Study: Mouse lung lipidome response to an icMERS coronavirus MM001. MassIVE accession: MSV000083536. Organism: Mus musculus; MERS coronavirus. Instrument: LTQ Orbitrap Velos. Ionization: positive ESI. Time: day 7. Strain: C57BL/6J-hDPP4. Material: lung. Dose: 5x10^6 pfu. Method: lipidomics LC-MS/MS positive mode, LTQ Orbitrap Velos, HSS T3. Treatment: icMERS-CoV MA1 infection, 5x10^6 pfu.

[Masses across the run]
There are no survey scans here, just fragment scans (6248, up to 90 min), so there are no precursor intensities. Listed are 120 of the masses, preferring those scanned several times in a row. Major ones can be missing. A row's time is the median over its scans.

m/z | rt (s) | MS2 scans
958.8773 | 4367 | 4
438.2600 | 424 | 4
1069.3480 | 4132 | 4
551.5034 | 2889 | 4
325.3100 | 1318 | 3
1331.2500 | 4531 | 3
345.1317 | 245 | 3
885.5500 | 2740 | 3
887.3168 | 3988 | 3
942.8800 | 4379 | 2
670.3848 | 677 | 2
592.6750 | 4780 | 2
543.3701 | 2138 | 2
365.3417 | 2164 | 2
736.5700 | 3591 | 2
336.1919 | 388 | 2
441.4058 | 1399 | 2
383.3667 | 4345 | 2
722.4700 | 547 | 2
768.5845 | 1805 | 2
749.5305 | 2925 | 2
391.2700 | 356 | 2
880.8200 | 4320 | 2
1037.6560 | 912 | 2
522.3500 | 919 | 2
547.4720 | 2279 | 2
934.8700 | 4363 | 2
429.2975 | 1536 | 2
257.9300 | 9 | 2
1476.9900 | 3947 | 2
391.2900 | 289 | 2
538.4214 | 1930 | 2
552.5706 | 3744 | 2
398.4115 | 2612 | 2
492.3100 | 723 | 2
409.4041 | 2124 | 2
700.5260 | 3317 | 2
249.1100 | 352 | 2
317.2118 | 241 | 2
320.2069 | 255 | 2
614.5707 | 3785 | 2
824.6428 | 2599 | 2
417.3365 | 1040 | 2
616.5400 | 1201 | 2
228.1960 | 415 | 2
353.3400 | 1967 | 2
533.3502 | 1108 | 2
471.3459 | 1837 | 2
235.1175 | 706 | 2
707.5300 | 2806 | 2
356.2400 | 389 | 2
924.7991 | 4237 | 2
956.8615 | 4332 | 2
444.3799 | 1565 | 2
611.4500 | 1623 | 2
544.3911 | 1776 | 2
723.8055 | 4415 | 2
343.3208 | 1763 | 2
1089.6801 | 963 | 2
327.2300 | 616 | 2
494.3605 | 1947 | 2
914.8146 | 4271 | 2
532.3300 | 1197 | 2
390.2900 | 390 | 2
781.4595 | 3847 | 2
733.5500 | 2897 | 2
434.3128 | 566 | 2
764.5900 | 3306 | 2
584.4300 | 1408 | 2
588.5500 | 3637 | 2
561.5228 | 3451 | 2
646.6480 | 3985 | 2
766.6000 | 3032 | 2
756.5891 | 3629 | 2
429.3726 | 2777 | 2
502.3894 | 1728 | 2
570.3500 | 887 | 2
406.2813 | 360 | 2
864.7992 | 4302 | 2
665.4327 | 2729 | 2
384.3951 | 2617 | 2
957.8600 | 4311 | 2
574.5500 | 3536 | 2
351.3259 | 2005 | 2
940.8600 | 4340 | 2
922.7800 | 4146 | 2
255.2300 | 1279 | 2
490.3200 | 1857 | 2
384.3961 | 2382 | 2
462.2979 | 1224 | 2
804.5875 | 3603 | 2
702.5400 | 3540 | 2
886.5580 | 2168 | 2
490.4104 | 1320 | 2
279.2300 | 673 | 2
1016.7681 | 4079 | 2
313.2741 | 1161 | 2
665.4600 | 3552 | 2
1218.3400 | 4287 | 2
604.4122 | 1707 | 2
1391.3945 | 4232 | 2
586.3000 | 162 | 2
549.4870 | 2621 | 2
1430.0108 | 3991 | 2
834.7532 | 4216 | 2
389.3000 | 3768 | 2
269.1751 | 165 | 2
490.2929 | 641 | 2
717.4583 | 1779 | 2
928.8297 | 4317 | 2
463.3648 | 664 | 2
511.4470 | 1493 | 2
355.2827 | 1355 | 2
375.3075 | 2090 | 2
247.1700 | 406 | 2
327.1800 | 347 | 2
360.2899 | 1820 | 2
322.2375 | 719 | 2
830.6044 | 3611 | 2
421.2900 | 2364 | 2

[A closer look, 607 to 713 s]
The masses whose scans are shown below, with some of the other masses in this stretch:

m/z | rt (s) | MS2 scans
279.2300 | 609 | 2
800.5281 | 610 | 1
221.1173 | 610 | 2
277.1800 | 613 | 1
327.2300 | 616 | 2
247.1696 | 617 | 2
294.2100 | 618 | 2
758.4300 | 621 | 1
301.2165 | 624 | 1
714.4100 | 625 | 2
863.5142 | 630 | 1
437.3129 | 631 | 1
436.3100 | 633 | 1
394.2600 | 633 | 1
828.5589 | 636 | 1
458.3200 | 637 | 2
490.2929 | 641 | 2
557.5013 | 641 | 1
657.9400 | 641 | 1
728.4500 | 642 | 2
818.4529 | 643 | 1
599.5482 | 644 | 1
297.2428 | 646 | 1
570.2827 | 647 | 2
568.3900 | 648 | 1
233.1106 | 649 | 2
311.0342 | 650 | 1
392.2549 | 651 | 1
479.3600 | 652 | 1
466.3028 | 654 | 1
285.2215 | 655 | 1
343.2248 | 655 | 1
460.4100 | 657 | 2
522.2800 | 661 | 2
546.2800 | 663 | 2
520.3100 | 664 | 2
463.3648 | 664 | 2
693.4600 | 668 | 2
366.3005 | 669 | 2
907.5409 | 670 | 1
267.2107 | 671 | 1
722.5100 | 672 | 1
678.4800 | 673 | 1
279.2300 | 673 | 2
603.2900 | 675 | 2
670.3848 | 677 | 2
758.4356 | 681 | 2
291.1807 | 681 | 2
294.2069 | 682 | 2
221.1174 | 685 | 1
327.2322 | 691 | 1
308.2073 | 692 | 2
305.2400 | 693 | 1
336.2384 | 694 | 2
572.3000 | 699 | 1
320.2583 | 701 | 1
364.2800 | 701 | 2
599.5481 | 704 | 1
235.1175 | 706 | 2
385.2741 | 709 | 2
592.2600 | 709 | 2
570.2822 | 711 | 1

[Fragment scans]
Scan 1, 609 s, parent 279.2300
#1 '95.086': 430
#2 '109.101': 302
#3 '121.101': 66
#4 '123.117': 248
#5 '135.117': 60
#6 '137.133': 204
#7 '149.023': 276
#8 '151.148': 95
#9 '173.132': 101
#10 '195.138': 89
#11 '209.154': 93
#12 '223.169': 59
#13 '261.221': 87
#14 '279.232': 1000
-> Probably FA 18:3, C18H30O2, as [M+H]+. Confidence 0.78.
Fragment ions:
279.232 precursor
261.221 C18H29O+ (H2O lost)
223.169 C14H23O2+ (C4H8 lost)
209.154 C13H21O2+ (C5H10 lost)
195.138 C12H19O2+ (C6H12 lost)
151.148 C11H19+
137.133 C10H17+
135.117 C10H15+
123.117 C9H15+
121.101 C9H13+
109.101 C8H13+
95.086 C7H11+

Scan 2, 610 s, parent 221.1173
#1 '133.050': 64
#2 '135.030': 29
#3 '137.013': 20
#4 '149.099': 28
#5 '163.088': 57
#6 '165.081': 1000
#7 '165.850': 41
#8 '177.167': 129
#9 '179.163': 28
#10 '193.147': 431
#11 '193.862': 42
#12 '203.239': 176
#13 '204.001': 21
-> Composition C13H17O3+; not identified further. A better scan would help confirm this. Some main peaks are unassigned, so the spectrum may be mixed.

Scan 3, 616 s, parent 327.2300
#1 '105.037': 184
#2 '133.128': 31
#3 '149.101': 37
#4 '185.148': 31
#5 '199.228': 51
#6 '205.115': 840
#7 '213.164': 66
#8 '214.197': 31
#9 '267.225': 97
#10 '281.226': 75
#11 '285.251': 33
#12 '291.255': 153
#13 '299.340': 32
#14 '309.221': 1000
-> Ion formula probably C22H31O2+. Some main peaks are unassigned, so the spectrum may be mixed.

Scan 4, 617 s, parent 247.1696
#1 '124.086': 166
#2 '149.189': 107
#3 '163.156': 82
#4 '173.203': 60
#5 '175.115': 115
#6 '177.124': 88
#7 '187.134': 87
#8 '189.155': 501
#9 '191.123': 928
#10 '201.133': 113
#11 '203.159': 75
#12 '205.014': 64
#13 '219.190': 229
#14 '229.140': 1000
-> Composition C16H23O2+; not identified further. A better scan would help confirm this. Some main peaks are unassigned, so the spectrum may be mixed.

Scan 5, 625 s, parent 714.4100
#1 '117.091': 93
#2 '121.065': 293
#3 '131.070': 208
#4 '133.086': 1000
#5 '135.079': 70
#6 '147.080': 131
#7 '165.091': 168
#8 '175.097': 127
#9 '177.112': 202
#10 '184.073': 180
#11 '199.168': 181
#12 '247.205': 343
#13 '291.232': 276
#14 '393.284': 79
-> Tentatively CCCCCCCCCc1ccc(OCCOCCOCCOCCOCCOCCOCCOCCOCCOS(=O)(=O)O)cc1 (C33H60O13S, [M+NH4]+). Confidence 0.59.
Candidates for C33H60O13S [M+NH4]+, with the chance of each:
0.59 CCCCCCCCCc1ccc(OCCOCCOCCOCCOCCOCCOCCOCCOCCOS(=O)(=O)O)cc1
0.41 none of these
Fragment ions:
393.284 C20H41O7+
291.232 C19H31O2+
247.205 C17H27O+
177.112 C8H17O4+
175.097 C8H15O4+
165.091 C10H13O2+
147.080 C10H11O+
135.079 C9H11O+
133.086 C6H13O3+
131.070 C6H11O3+
121.065 C8H9O+
117.091 C6H13O2+

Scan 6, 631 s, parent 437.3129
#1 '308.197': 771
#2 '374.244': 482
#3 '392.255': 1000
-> Ion formula probably C23H41N4O4+. Confidence 0.54.
Fragment ions:
392.255 C21H34N3O4+ (C2H7N lost)
374.244 C21H32N3O3+
308.197 C16H26N3O3+

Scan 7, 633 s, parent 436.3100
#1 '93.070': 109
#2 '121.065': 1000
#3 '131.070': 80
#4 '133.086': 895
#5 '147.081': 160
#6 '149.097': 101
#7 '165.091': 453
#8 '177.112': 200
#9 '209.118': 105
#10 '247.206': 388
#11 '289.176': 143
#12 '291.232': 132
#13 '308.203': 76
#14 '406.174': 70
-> Small ions: 149.097 C10H13O+, 93.070 C7H9+.

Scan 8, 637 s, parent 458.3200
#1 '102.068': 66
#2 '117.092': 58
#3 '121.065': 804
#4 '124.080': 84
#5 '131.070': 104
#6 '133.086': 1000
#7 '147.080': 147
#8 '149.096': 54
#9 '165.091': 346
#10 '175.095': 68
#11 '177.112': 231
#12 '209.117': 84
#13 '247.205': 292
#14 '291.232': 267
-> Small ions: 117.092 C6H13O2+.

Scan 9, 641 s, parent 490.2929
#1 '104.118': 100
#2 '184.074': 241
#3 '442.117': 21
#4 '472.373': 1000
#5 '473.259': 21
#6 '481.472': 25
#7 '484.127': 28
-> Composition C24H45NO7P+; not identified further. A better scan would help confirm this. Some main peaks are unassigned, so the spectrum may be mixed.

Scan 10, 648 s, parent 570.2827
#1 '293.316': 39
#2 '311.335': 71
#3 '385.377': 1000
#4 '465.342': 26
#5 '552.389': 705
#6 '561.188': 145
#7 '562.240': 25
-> Composition C28H45NO9P+; not identified further. A better scan would help confirm this. Some main peaks are unassigned, so the spectrum may be mixed.

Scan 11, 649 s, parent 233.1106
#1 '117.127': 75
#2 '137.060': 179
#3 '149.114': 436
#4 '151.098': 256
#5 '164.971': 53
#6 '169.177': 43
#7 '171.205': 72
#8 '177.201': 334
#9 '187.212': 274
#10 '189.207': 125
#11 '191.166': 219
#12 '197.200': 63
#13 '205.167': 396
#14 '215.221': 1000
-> Composition C13H17N2S+; not identified further. A better scan would help confirm this. Some main peaks are unassigned, so the spectrum may be mixed.

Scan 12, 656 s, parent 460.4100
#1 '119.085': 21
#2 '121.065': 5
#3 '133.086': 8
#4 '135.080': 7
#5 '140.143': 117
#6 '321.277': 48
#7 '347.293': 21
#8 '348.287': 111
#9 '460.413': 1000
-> Small ions: 140.143 C9H18N+, 119.085 C9H11+.

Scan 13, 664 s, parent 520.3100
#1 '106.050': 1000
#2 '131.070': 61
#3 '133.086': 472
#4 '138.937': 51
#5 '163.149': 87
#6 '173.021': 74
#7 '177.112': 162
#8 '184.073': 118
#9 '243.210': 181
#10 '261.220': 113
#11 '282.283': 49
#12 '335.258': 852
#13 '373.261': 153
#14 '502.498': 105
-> Small ions: 163.149 C12H19+, 106.050 C3H8NO3+.

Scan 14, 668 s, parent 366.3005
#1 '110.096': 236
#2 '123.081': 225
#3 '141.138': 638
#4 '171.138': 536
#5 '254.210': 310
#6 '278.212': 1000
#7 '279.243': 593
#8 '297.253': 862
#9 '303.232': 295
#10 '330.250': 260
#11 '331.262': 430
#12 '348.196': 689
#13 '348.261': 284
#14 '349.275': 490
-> Composition C22H40NO3+; not identified further. Confidence 0.92.
Fragment ions:
349.275 C22H37O3+ (NH3 lost)
331.262 C22H35O2+ (H2O + NH3 lost)
303.232 C20H31O2+
278.212 C17H28NO2+ (C5H12O lost)
254.210 C15H28NO2+
171.138 C10H19O2+
123.081 C8H11O+
110.096 C7H12N+

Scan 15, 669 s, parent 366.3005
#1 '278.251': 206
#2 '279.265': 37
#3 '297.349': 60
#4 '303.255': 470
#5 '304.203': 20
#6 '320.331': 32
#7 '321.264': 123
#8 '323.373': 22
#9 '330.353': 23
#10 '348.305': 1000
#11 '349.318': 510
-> Ion formula probably C22H40NO3+. Some main peaks are unassigned, so the spectrum may be mixed.

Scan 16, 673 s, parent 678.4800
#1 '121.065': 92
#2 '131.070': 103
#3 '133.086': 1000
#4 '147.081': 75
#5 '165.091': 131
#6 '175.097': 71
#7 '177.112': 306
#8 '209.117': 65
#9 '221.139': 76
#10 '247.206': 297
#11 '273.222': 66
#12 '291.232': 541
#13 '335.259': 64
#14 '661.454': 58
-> Tentatively CCCCCCCCCc1ccc(OCCOCCOCCOCCOCCOCCOCCOCCOCCOCCO)cc1 or a related isomer (C35H64O11, [M+NH4]+). Confidence 0.53. Class: Phenol ethers.
Candidates for C35H64O11 [M+NH4]+, with the chance of each:
0.18 CCCCCCCCCc1ccc(OCCOCCOCCOCCOCCOCCOCCOCCOCCOCCO)cc1
0.06 CC(C)CC(C)CC(C)c1ccc(OCCOCCOCCOCCOCCOCCOCCOCCOCCOCCO)cc1
0.06 CCC(C)CCC(CC)c1ccc(OCCOCCOCCOCCOCCOCCOCCOCCOCCOCCO)cc1
0.04 CCCCCCC(C)(C)c1ccc(OCCOCCOCCOCCOCCOCCOCCOCCOCCOCCO)cc1
0.03 CC(C)CCCCCCc1ccc(OCCOCCOCCOCCOCCOCCOCCOCCOCCOCCO)cc1
0.63 none of these
Fragment ions:
661.454 C35H65O11+ (NH3 lost)
335.259 C21H35O3+
291.232 C19H31O2+
273.222 C19H29O+
247.206 C17H27O+
221.139 C10H21O5+
209.117 C12H17O3+
177.112 C8H17O4+
175.097 C8H15O4+
165.091 C10H13O2+
147.081 C10H11O+
133.086 C6H13O3+
131.070 C6H11O3+
121.065 C8H9O+

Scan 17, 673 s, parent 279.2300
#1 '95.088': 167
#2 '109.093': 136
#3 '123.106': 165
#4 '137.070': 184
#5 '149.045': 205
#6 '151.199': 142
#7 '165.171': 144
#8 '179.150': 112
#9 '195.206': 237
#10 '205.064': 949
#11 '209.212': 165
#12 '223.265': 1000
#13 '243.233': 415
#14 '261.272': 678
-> Ion formula probably C18H31O2+. A better scan would help confirm this. Some main peaks are unassigned, so the spectrum may be mixed.

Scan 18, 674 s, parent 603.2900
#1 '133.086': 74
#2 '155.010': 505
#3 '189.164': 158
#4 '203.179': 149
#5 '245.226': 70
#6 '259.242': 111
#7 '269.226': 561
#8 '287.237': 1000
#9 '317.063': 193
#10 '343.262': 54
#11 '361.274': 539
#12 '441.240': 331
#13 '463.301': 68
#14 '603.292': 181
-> Ion formula probably C29H48O11P+. Confidence 0.69.
Fragment ions:
603.292 precursor
441.240 C23H38O6P+
361.274 C23H37O3+
343.262 C23H35O2+
287.237 C20H31O+
269.226 C20H29+
259.242 C19H31+
245.226 C18H29+
203.179 C15H23+
189.164 C14H21+
155.010 C3H8O5P+
133.086 C6H13O3+

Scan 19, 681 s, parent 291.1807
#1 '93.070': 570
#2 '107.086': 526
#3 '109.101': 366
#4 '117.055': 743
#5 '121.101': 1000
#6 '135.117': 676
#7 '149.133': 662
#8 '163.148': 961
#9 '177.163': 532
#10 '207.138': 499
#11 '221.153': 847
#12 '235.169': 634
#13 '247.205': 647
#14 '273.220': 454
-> Candidate ion formulas, none certain: C14H27O6+, score 0.58. If right, neutral C14H26O6, [M+H]+. If C14H27O6+: fragment formulas: 207.138 C13H19O2+, 177.163 C13H21+, 163.148 C12H19+, 149.133 C11H17+, 135.117 C10H15+, 121.101 C9H13+, 117.055 C5H9O3+, 109.101 C8H13+, 107.086 C8H11+, 93.070 C7H9+.

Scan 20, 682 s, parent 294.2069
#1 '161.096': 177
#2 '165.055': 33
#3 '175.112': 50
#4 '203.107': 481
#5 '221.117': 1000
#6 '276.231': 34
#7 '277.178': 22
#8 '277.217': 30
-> Composition C17H28NO3+; not identified further. Confidence 1.00. Class: Benzene and substituted derivatives.
Fragment ions:
221.117 C13H17O3+ (C4H11N lost)
175.112 C12H15O+
161.096 C11H13O+

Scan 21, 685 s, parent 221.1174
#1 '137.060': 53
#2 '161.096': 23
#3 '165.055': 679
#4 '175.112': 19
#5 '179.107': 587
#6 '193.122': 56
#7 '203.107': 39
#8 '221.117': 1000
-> Composition C13H17O3+; not identified further. Confidence 1.00.
Fragment ions:
221.117 precursor
203.107 C13H15O2+ (H2O lost)
193.122 C12H17O2+ (CO lost)
179.107 C11H15O2+ (C2H2O lost)
165.055 C9H9O3+ (C4H8 lost)
137.060 C8H9O2+ (C5H8O lost)

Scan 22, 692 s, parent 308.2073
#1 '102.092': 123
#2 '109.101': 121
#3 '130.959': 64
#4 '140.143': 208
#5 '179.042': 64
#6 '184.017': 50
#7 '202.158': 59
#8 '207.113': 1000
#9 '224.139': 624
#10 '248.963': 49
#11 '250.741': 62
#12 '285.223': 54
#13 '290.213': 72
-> Small ions: 140.143 C9H18N+.

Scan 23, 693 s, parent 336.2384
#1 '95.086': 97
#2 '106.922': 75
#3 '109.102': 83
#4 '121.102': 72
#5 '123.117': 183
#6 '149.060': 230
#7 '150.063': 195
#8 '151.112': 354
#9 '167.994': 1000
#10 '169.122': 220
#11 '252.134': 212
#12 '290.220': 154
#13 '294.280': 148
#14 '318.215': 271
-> Ion formula probably C16H34NO6+. The call may need more than this one scan.

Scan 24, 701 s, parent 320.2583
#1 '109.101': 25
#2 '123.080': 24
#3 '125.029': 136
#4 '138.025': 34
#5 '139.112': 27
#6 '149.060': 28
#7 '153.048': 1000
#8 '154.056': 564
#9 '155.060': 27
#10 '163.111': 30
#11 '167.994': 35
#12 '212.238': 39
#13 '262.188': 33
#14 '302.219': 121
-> Ion formula probably C20H34NO2+. Some main peaks are unassigned, so the spectrum may be mixed.

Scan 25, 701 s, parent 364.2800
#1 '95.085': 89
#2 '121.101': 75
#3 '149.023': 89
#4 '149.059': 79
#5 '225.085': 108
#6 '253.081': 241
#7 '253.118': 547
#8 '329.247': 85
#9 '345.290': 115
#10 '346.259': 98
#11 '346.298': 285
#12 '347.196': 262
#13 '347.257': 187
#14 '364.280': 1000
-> Small ions: 121.101 C9H13+, 95.085 C7H11+.

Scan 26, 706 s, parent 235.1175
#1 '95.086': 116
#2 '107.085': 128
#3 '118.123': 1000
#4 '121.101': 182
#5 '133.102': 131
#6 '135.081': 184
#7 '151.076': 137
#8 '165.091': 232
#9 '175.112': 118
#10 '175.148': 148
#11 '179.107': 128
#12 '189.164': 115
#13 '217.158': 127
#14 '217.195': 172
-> Small ions: 95.086 C7H11+.

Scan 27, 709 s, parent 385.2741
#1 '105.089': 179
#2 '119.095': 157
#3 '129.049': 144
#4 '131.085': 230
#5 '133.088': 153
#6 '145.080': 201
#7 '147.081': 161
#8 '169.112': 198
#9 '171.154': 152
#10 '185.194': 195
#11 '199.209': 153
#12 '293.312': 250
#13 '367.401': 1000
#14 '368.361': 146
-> Ion formula probably C25H37O3+. Some main peaks are unassigned, so the spectrum may be mixed.

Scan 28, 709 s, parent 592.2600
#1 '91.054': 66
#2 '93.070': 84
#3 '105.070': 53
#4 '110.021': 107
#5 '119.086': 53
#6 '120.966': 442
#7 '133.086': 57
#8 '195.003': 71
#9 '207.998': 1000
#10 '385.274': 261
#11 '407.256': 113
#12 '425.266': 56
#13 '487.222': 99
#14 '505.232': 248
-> Probably LPS 22:6, C28H44NO9P, as [M+Na]+. Confidence 0.78.
Fragment ions:
207.998 C3H8NNaO6P+
195.003 C3H9NaO6P+
133.086 C6H13O3+
119.086 C9H11+
110.021 C3H5NNaO2+
105.070 C8H9+
93.070 C7H9+
91.054 C7H7+

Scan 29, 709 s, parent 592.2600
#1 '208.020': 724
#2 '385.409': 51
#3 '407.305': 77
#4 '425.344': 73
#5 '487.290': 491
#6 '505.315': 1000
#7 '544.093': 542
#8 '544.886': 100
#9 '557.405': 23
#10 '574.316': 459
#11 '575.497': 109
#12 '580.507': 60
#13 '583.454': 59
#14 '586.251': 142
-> Composition C28H44NNaO9P+; not identified further. A better scan would help confirm this. Some main peaks are unassigned, so the spectrum may be mixed.

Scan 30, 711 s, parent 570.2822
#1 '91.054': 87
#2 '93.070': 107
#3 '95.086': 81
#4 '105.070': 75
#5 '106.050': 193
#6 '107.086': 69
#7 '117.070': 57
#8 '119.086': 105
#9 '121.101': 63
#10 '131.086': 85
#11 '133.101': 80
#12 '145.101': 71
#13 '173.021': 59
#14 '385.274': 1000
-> Elutes with scan 28, and the two masses fit one molecule, C28H44NO9P, as [M+Na]+ there and [M+H]+ here. LPS 22:6, C28H44NO9P, [M+H]+ (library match).
Fragment ions:
173.021 C3H10O6P+
145.101 C11H13+
133.101 C10H13+
131.086 C10H11+
121.101 C9H13+
119.086 C9H11+
117.070 C9H9+
107.086 C8H11+
106.050 C3H8NO3+
105.070 C8H9+
95.086 C7H11+
93.070 C7H9+
91.054 C7H7+

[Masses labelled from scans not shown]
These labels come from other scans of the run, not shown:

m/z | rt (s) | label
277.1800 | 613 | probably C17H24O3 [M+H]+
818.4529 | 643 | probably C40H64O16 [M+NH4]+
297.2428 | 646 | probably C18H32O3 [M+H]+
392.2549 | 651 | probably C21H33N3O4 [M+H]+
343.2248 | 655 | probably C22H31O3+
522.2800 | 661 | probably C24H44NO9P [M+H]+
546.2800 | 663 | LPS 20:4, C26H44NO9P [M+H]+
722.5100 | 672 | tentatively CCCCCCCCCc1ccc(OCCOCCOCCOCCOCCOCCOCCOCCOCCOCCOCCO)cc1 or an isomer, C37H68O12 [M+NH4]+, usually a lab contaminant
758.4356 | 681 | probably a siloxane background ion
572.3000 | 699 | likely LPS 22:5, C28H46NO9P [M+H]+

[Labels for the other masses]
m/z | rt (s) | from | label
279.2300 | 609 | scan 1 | likely FA 18:3, C18H30O2 [M+H]+
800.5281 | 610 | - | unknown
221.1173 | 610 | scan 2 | probably C13H17O3+ (the spectrum may be mixed)
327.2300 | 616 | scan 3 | tentatively C22H31O2+ (the spectrum may be mixed)
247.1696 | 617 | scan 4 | probably C16H23O2+ (the spectrum may be mixed)
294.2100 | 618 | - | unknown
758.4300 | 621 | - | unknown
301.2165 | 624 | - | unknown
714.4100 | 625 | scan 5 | tentatively CCCCCCCCCc1ccc(OCCOCCOCCOCCOCCOCCOCCOCCOCCOS(=O)(=O)O)cc1, C33H60O13S [M+NH4]+, usually a lab contaminant
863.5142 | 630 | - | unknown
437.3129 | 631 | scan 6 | tentatively C23H41N4O4+
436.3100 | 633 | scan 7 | unknown
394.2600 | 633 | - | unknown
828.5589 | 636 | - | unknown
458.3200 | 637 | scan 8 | unknown
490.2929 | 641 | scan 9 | probably C24H45NO7P+ (the spectrum may be mixed)
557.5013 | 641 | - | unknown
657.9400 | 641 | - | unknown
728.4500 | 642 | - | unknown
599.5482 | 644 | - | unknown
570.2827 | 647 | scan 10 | probably C28H45NO9P+ (the spectrum may be mixed)
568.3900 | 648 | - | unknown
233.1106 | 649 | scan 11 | probably C13H17N2S+ (the spectrum may be mixed)
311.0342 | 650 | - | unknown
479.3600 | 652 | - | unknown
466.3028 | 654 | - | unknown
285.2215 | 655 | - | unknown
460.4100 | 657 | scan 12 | unknown
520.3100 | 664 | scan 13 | unknown
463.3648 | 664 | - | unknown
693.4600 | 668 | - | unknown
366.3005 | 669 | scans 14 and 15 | C22H40NO3+
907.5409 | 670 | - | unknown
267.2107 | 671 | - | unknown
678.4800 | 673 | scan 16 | tentatively CCCCCCCCCc1ccc(OCCOCCOCCOCCOCCOCCOCCOCCOCCOCCO)cc1 or an isomer, C35H64O11 [M+NH4]+, usually a lab contaminant
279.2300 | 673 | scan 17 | tentatively C18H31O2+ (the spectrum may be mixed)
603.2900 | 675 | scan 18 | tentatively C29H48O11P+
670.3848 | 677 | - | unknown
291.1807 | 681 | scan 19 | unknown
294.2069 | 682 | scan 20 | C17H28NO3+
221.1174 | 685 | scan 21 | C13H17O3+
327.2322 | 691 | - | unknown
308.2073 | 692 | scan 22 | unknown
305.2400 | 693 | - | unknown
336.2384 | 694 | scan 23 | tentatively C16H34NO6+
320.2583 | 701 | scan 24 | tentatively C20H34NO2+ (the spectrum may be mixed)
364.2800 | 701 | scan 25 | unknown
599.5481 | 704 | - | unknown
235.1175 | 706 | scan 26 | unknown
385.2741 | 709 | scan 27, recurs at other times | tentatively C25H37O3+ (the spectrum may be mixed) (perhaps background, or a peak's tail)
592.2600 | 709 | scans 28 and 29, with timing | probably [M+Na]+ of the molecule that gives 570.2822 (putatively LPS 22:6)
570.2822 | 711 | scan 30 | putatively LPS 22:6, C28H44NO9P [M+H]+

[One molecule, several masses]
- At 711 s, 2 masses probably come from one molecule, putatively LPS 22:6 (C28H44NO9P): 570.2822 [M+H]+ and 592.2600 [M+Na]+.